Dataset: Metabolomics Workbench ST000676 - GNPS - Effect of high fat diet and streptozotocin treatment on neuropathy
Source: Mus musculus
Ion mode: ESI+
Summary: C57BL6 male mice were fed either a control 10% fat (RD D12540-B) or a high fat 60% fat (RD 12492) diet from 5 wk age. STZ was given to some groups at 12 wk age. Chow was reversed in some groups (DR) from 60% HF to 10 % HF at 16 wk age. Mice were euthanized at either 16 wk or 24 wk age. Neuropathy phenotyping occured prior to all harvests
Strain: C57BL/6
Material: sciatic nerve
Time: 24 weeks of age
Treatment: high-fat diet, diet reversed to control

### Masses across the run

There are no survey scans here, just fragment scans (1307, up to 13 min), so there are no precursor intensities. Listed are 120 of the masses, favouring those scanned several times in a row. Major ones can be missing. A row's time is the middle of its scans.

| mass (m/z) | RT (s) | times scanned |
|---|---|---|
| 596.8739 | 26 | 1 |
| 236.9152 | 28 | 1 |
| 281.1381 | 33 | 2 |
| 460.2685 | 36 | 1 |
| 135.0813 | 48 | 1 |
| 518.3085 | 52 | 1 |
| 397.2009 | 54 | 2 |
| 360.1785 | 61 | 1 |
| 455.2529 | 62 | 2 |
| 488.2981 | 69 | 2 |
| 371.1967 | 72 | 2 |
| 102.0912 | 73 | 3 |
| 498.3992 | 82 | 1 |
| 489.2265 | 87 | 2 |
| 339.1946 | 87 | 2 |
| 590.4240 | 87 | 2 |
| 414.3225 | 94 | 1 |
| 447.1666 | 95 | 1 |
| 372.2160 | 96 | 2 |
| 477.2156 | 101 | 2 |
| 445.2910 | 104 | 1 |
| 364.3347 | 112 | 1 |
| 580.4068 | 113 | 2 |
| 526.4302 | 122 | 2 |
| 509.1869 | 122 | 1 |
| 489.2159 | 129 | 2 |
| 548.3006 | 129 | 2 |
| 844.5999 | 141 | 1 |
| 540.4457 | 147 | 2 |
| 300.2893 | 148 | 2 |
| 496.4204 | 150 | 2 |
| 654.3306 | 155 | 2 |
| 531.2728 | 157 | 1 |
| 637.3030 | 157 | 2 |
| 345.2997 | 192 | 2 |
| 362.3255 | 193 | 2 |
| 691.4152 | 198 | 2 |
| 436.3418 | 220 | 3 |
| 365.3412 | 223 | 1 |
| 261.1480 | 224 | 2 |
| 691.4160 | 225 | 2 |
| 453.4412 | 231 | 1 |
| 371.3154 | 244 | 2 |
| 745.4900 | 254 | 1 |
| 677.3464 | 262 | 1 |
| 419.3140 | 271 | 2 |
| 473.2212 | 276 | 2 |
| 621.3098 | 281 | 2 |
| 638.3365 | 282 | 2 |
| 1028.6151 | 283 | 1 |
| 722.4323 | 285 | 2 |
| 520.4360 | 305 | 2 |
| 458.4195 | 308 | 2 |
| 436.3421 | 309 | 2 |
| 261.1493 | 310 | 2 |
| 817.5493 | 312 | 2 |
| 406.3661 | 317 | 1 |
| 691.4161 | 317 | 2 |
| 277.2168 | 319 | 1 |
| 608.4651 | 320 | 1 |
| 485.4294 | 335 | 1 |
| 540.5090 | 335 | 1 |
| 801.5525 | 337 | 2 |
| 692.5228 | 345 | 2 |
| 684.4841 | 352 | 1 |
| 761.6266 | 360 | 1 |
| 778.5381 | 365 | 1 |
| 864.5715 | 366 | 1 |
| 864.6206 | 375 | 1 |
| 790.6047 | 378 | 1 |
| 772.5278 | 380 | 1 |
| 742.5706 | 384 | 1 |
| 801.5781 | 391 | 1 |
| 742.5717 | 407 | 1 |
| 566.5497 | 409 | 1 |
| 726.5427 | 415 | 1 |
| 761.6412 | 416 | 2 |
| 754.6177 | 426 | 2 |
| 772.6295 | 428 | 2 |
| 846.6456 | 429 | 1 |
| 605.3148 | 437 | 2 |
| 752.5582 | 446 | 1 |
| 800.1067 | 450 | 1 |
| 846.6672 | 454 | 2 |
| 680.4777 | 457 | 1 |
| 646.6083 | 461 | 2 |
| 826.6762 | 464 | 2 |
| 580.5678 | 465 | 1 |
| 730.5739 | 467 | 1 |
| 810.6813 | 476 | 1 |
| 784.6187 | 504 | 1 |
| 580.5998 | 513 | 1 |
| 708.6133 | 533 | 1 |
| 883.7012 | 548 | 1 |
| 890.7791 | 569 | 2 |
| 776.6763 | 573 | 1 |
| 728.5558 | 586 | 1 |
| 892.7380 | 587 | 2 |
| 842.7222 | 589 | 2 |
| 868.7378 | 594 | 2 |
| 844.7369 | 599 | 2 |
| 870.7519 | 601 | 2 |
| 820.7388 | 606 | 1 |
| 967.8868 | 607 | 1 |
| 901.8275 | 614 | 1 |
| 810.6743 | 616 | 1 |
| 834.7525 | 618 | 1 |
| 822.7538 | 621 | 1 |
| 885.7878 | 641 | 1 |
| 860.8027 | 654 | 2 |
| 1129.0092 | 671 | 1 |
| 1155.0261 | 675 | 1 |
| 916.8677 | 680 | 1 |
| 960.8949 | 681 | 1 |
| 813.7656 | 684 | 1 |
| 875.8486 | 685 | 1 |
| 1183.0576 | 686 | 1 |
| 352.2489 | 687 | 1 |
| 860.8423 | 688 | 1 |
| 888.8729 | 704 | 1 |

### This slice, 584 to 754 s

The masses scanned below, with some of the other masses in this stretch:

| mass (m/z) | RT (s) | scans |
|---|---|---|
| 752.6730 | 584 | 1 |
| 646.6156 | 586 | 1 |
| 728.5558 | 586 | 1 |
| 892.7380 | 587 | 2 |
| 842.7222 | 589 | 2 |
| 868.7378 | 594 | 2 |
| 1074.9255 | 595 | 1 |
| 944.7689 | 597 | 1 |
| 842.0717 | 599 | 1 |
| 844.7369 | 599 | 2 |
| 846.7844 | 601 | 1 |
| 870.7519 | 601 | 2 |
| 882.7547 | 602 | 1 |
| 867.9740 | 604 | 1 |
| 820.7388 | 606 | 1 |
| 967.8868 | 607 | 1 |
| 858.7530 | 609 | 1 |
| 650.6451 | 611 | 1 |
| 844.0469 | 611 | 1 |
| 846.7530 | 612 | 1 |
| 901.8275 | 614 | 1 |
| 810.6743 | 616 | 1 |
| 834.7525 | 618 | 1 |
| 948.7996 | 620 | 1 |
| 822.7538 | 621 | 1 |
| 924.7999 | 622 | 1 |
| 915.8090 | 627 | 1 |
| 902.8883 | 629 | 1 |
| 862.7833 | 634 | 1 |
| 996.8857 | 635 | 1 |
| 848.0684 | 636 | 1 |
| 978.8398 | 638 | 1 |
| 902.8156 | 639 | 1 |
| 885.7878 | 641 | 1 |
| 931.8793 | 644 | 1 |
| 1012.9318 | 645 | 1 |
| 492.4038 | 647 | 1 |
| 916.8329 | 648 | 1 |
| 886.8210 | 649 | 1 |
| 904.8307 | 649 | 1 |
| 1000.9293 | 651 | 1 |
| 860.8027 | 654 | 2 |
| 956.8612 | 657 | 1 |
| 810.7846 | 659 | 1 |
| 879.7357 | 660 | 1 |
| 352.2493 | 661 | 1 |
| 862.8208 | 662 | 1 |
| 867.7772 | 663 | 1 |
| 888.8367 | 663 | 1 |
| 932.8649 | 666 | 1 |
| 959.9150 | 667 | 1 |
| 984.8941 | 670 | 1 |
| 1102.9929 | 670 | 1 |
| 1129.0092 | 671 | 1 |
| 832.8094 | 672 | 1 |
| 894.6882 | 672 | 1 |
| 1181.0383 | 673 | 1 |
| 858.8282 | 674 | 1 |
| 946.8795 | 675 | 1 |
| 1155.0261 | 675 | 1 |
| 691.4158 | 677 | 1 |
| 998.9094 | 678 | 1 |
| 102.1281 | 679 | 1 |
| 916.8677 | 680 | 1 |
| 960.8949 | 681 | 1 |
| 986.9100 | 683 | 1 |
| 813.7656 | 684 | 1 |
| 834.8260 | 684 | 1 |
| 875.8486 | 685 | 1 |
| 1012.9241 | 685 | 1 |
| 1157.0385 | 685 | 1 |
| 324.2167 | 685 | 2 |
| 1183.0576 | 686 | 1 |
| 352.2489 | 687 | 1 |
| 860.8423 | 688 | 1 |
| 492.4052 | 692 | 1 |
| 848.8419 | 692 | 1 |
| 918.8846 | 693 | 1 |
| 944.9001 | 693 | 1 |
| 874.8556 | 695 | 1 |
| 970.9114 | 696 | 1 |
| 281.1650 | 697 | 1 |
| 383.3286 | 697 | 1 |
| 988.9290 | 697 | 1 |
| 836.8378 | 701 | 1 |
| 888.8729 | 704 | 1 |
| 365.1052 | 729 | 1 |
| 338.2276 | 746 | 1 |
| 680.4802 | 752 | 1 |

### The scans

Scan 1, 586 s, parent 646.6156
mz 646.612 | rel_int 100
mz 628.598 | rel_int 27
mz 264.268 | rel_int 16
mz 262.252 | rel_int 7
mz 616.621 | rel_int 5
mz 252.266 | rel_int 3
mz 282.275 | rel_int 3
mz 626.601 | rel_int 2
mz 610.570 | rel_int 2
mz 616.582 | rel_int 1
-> Tentative composition C42H80NO3+. A better scan would help confirm this.

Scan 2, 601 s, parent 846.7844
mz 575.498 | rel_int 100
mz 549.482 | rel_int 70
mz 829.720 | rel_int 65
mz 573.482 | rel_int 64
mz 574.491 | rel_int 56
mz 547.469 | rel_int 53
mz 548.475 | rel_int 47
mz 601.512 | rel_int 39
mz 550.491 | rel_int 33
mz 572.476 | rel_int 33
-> Tentative composition C54H104NO5+. Another ion of the same compound would help confirm this.

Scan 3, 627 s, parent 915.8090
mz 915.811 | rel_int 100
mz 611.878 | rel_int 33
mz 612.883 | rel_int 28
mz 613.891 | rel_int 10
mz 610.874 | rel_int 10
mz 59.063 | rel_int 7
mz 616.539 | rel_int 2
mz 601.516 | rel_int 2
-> Tentative composition C57H107N2O6+. Another ion of the same compound would help confirm this.

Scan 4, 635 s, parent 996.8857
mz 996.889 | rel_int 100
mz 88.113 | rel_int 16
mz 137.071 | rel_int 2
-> Tentative composition C64H116NO6+. What was isolated is the M+2 isotope of that ion. Estimated probability 0.62.

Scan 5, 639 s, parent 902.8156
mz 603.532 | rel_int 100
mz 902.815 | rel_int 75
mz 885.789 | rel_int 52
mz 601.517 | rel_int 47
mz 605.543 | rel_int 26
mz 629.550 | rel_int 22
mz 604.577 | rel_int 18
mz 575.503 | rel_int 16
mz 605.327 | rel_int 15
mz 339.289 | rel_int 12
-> Lipid: TG 54:3 (C57H104O6, [M+NH4]+).
Peak assignments:
902.815 precursor
885.789 C57H105O6+ (loss of NH3)
629.550 C41H73O4+
603.532 C39H71O4+
601.517 C39H69O4+
575.503 C37H67O4+
339.289 C21H39O3+

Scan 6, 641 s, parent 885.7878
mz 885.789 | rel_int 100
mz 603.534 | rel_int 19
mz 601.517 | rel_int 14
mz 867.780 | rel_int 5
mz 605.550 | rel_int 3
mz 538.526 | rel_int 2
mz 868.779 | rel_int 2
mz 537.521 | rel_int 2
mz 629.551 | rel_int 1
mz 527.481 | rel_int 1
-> Appears at about the same time as scan 5, and together they fit one molecule, C57H104O6, as [M+NH4]+ there and [M+H]+ here. The ion is then C57H105O6+.
Peak assignments:
885.789 precursor
867.780 C57H103O5+ (loss of H2O)
629.551 C41H73O4+
605.550 C39H73O4+
603.534 C39H71O4+
601.517 C39H69O4+
537.521 C35H69O3+
527.481 C36H63O2+

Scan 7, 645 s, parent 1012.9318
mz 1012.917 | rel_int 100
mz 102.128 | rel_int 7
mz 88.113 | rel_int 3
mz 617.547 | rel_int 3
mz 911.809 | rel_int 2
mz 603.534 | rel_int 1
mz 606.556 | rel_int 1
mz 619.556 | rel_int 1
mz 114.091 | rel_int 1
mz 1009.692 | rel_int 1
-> The ion is C65H122NO6+. A better scan would help confirm this. Estimated probability 0.96.
Peak assignments:
1012.917 precursor
911.809 C59H107O6+ (loss of C6H15N)
619.556 C39H73NO4+•
617.547 C40H73O4+
603.534 C39H71O4+

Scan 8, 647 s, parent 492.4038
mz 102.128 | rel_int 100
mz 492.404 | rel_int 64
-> Tentative composition C30H54NO4+. Estimated probability 0.81.

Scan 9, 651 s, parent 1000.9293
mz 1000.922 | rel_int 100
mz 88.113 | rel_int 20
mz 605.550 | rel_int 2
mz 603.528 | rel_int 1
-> Tentative composition C64H122NO6+.

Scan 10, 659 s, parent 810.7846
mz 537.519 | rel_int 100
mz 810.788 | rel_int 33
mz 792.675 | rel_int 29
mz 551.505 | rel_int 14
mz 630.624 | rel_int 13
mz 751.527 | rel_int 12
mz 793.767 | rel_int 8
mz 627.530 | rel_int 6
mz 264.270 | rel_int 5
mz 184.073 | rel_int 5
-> Tentative composition C51H104NO5+. A better scan would help confirm this.

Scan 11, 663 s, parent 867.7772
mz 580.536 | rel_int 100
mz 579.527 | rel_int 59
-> The ion is C55H104NaO5+. Another ion of the same compound would help confirm this.

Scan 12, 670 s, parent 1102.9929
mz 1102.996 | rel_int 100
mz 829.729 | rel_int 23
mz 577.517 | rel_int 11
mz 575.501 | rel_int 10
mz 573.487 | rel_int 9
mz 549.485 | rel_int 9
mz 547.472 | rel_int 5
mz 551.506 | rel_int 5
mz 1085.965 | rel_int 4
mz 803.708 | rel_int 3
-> Tentative composition C69H132NO8+.

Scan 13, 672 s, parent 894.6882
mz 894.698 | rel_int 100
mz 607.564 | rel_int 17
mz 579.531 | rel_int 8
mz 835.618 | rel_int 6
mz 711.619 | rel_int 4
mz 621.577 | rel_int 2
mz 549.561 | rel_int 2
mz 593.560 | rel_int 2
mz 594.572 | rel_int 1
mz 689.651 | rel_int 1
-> Probably PC 42:1, C50H98NO8P, as [M+Na]+. Estimated probability 0.72.
Peak assignments:
894.698 precursor
835.618 C47H89NaO8P+ (loss of C3H9N)
621.577 C38H78NaO4+
593.560 C40H74NaO+
549.561 C37H73O2+

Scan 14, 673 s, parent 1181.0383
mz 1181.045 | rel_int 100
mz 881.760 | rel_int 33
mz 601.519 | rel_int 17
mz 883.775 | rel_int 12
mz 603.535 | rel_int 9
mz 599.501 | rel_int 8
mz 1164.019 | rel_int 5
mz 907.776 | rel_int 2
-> Tentative composition C75H138NO8+. Estimated probability 0.65. Likely class: Glycerolipids.
Peak assignments:
1181.045 precursor
1164.019 C75H135O8+ (loss of NH3)
907.776 C59H103O6+
883.775 C57H103O6+
881.760 C57H101O6+

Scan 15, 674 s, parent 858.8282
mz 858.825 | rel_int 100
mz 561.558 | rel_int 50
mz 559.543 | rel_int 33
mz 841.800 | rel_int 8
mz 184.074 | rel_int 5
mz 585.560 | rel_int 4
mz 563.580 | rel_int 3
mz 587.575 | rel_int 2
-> Precursor loses NH3 to 841.800. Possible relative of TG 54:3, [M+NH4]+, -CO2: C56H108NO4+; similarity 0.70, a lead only.

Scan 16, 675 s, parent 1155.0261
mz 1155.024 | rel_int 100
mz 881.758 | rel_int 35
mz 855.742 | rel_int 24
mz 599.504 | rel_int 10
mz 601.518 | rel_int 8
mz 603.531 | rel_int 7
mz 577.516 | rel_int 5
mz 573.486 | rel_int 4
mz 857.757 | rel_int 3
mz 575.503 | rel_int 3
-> Likely formula C73H132O8 ([M+NH4]+, ion C73H136NO8+). Estimated probability 0.98.
Peak assignments:
1155.024 precursor
881.758 C57H101O6+
857.757 C55H101O6+
855.742 C55H99O6+
Structure candidates for C73H132O8 [M+NH4]+, most likely first:
CCCCCC=CCC=CCCCCCCCC(=O)OCC(COC(=O)CCCCCCCC=CCC=CCCCCC)OC(=O)CCCCCCCC(CCCCCCCCC)OC(=O)CCCCCCCCCCCCCCC (22%)
CCCCCC=CCC=CCCCCCCCC(=O)OCC(COC(=O)CCCCCCCC=CCC=CCCCCC)OC(=O)CCCCCC(CCCCCCCCCCC)OC(=O)CCCCCCCCCCCCCCC (18%)
CCCCCC=CCC=CCCCCCCCC(=O)OCC(COC(=O)CCCCCCCC=CCC=CCCCCC)OC(=O)CCCC(CCCCCCCCCCCCC)OC(=O)CCCCCCCCCCCCCCC (13%)
something else (47%)

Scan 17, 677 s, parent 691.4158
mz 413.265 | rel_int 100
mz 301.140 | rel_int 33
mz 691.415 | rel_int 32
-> Tentative composition C40H60NaO8+. Estimated probability 0.90.
Peak assignments:
691.415 precursor
413.265 C24H38NaO4+
301.140 C16H22NaO4+

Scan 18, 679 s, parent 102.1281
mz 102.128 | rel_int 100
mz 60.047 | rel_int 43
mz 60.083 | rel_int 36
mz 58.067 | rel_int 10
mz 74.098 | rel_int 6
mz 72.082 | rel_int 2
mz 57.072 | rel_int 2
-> Tentative composition C6H16N+.

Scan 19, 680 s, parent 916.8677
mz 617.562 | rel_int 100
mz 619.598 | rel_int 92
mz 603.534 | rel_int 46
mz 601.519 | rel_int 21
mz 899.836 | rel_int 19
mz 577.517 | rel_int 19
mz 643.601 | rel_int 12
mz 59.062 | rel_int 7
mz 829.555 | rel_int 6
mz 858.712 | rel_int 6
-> The ion is C59H114NO5+. Estimated probability 0.91. Likely class: Glycerolipids. A better scan would help confirm this.
Peak assignments:
643.601 C43H79O3+
619.598 C41H79O3+
603.534 C39H71O4+
577.517 C37H69O4+

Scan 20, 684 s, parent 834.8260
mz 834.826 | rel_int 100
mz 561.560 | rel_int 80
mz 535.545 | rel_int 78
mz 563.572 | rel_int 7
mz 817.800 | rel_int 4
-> Tentative composition C54H108NO4+. Estimated probability 0.63. Likely class: Fatty Acyls.
Peak assignments:
834.826 precursor
817.800 C54H105O4+ (loss of NH3)
561.560 C38H73O2+
535.545 C36H71O2+

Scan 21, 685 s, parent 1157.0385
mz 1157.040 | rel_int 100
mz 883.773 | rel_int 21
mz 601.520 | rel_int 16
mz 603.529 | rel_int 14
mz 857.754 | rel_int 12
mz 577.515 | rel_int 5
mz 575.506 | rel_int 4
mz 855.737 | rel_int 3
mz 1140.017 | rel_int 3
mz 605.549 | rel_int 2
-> Likely formula C73H134O8 ([M+NH4]+, ion C73H138NO8+).

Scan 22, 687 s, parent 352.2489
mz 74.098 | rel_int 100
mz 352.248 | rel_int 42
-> Tentative composition C20H34NO4+. A better scan would help confirm this.

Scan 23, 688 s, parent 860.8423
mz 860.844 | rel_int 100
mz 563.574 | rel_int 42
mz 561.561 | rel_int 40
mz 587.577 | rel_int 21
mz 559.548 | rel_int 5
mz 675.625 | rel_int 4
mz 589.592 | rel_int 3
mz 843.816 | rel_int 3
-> Tentative composition C56H110NO4+. Estimated probability 0.52.
Peak assignments:
860.844 precursor
843.816 C56H107O4+ (loss of NH3)
675.625 C44H83O4+ (loss of C12H27N)
589.592 C40H77O2+
587.577 C40H75O2+
563.574 C38H75O2+
561.561 C38H73O2+

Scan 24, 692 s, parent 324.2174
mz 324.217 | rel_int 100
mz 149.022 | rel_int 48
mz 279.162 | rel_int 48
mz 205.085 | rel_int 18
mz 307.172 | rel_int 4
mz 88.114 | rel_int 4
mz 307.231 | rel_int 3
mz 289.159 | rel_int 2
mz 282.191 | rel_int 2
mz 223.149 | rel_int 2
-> The ion is C18H30NO4+. A better scan would help confirm this.

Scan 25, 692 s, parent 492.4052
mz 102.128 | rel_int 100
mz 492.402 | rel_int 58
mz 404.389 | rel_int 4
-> Tentative composition C30H54NO4+. Estimated probability 0.74.
Peak assignments:
492.402 precursor
404.389 C27H50NO+ (loss of C3H4O3)
102.128 C6H16N+

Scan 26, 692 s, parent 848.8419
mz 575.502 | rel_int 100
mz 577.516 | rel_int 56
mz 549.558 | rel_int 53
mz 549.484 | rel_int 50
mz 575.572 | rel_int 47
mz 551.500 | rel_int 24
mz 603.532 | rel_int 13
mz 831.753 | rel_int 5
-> Tentative composition C55H110NO4+. Another ion of the same compound would help confirm this.

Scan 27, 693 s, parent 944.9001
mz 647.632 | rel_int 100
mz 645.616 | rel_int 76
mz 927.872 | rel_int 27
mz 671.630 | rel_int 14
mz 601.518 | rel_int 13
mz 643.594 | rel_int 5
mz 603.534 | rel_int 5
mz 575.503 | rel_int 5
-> Tentative composition C61H118NO5+.
Peak assignments:
927.872 C61H115O5+ (loss of NH3)
671.630 C45H83O3+
647.632 C43H83O3+
645.616 C43H81O3+
603.534 C39H71O4+
575.503 C37H67O4+

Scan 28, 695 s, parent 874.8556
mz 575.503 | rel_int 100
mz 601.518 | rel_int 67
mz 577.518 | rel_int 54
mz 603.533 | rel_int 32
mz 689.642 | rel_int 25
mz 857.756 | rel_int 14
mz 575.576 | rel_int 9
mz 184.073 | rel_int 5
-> Tentative composition C57H112NO4+. Another ion of the same compound would help confirm this.

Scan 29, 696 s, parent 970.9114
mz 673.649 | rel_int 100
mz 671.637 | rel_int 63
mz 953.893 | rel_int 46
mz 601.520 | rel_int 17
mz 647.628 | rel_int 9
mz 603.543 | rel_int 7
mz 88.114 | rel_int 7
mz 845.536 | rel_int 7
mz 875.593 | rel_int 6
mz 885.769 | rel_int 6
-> Tentative composition C63H120NO5+. Another ion of the same compound would help confirm this. Estimated probability 0.62.
Peak assignments:
953.893 C63H117O5+ (loss of NH3)
673.649 C45H85O3+
601.520 C39H69O4+

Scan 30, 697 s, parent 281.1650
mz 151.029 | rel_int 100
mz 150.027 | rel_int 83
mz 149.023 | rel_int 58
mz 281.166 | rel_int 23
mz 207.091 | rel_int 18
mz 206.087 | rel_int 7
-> Tentative composition C16H23O4+. What was isolated is the M+2 isotope of that ion.

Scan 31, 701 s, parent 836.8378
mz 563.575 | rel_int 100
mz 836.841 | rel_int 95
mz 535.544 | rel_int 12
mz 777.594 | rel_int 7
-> Tentative composition C54H110NO4+. Estimated probability 0.60.
Peak assignments:
836.841 precursor
563.575 C38H75O2+
535.544 C36H71O2+

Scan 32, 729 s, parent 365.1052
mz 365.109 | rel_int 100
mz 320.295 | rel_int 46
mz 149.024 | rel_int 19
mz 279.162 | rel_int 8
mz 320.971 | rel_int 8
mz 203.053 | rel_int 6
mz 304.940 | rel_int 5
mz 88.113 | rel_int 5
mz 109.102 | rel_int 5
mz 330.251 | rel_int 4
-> Precursor loses C6H10O5 to 203.053. Fragments with one fitting formula: 88.113 C5H14N+.

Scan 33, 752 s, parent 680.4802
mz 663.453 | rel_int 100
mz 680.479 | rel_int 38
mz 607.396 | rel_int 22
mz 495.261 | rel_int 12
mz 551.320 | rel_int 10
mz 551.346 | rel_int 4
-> Tentative composition C42H67NO4P+. Another ion of the same compound would help confirm this. Estimated probability 0.81.
Peak assignments:
680.479 precursor
663.453 C42H64O4P+ (loss of NH3)

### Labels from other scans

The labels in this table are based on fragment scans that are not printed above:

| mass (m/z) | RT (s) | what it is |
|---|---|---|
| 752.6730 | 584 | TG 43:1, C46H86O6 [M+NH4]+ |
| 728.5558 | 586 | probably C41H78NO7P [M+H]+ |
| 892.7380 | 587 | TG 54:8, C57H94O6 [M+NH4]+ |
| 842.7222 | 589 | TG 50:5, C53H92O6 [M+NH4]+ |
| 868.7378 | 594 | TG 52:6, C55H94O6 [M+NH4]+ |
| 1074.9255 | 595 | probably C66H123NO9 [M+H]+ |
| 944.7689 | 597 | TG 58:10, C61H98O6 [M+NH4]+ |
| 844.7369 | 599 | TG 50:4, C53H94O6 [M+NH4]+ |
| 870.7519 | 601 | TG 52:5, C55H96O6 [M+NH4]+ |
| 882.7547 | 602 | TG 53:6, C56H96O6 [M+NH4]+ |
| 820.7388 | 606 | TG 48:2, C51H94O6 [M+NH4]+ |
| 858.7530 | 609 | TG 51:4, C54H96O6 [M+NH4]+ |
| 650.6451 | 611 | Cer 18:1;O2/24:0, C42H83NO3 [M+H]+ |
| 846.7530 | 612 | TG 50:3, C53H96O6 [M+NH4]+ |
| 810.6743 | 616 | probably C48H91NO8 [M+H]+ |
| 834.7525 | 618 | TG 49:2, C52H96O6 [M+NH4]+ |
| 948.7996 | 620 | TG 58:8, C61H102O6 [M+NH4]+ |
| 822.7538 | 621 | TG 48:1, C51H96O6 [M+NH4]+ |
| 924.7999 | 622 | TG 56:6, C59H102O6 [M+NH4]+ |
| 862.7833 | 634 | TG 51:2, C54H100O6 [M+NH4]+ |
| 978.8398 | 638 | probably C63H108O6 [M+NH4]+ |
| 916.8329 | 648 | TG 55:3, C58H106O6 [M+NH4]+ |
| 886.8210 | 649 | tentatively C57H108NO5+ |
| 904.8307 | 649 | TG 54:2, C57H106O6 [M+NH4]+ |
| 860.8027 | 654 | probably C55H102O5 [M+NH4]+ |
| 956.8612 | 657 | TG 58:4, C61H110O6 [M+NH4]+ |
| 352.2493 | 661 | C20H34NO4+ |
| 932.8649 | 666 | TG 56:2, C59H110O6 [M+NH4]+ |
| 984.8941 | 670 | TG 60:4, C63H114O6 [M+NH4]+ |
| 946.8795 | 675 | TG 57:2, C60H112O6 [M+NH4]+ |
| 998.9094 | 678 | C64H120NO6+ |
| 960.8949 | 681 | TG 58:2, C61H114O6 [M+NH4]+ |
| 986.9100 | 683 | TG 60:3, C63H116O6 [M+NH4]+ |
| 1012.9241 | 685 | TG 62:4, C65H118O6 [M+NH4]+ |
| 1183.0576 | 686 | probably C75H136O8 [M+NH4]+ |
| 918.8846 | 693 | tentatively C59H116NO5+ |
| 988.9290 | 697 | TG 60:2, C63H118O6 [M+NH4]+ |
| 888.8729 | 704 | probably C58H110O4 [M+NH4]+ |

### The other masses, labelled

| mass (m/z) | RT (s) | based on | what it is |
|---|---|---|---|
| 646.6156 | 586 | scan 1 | tentatively C42H80NO3+ |
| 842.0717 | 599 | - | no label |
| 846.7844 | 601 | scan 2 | tentatively C54H104NO5+ |
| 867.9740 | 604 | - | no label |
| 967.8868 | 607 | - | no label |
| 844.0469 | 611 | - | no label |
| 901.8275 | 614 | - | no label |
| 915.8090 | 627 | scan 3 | tentatively C57H107N2O6+ |
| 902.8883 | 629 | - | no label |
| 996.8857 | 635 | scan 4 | perhaps an isotope peak of C64H116NO6+ |
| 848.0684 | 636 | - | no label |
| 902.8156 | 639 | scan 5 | TG 54:3, C57H104O6 [M+NH4]+ |
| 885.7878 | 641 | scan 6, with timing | probably [M+H]+ of the molecule that gives 902.8156 (TG 54:3) |
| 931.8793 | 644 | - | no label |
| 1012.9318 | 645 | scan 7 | probably C65H122NO6+ |
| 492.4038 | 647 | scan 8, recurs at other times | tentatively C30H54NO4+ (perhaps background, or a peak's tail) |
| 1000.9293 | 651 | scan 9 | tentatively C64H122NO6+ |
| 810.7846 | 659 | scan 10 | tentatively C51H104NO5+ |
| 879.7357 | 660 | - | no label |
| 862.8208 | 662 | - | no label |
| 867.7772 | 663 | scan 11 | probably C55H104NaO5+ |
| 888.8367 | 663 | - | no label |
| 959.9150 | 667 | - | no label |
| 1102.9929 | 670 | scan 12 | tentatively C69H132NO8+ |
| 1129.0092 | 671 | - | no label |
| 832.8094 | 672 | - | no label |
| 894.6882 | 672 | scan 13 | likely PC 42:1, C50H98NO8P [M+Na]+ |
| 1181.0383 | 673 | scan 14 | tentatively C75H138NO8+ |
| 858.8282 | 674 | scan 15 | no label |
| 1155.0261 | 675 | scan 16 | probably C73H132O8 [M+NH4]+ |
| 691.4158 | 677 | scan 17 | tentatively C40H60NaO8+ |
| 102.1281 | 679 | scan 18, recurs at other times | tentatively C6H16N+ (perhaps background, or a peak's tail) |
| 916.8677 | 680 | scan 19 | probably C59H114NO5+ |
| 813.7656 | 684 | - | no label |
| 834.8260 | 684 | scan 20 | tentatively C54H108NO4+ |
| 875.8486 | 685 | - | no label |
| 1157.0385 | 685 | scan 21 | probably C73H134O8 [M+NH4]+ |
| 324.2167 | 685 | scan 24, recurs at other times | probably C18H30NO4+ (perhaps background, or a peak's tail) |
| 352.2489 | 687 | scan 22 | tentatively C20H34NO4+ |
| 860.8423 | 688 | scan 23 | tentatively C56H110NO4+ |
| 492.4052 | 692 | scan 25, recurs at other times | tentatively C30H54NO4+ (perhaps background, or a peak's tail) |
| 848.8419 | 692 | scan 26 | tentatively C55H110NO4+ |
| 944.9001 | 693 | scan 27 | tentatively C61H118NO5+ |
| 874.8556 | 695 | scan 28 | tentatively C57H112NO4+ |
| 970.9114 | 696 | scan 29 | tentatively C63H120NO5+ |
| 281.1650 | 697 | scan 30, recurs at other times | perhaps an isotope peak of C16H23O4+ (perhaps background, or a peak's tail) |
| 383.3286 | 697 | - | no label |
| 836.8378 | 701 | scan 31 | tentatively C54H110NO4+ |
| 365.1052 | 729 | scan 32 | no label |
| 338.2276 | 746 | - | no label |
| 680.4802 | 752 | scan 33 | tentatively C42H67NO4P+ |

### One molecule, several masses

- At 639 s, 2 masses probably come from one molecule, TG 54:3 (C57H104O6): 902.8156 [M+NH4]+ and 885.7878 [M+H]+.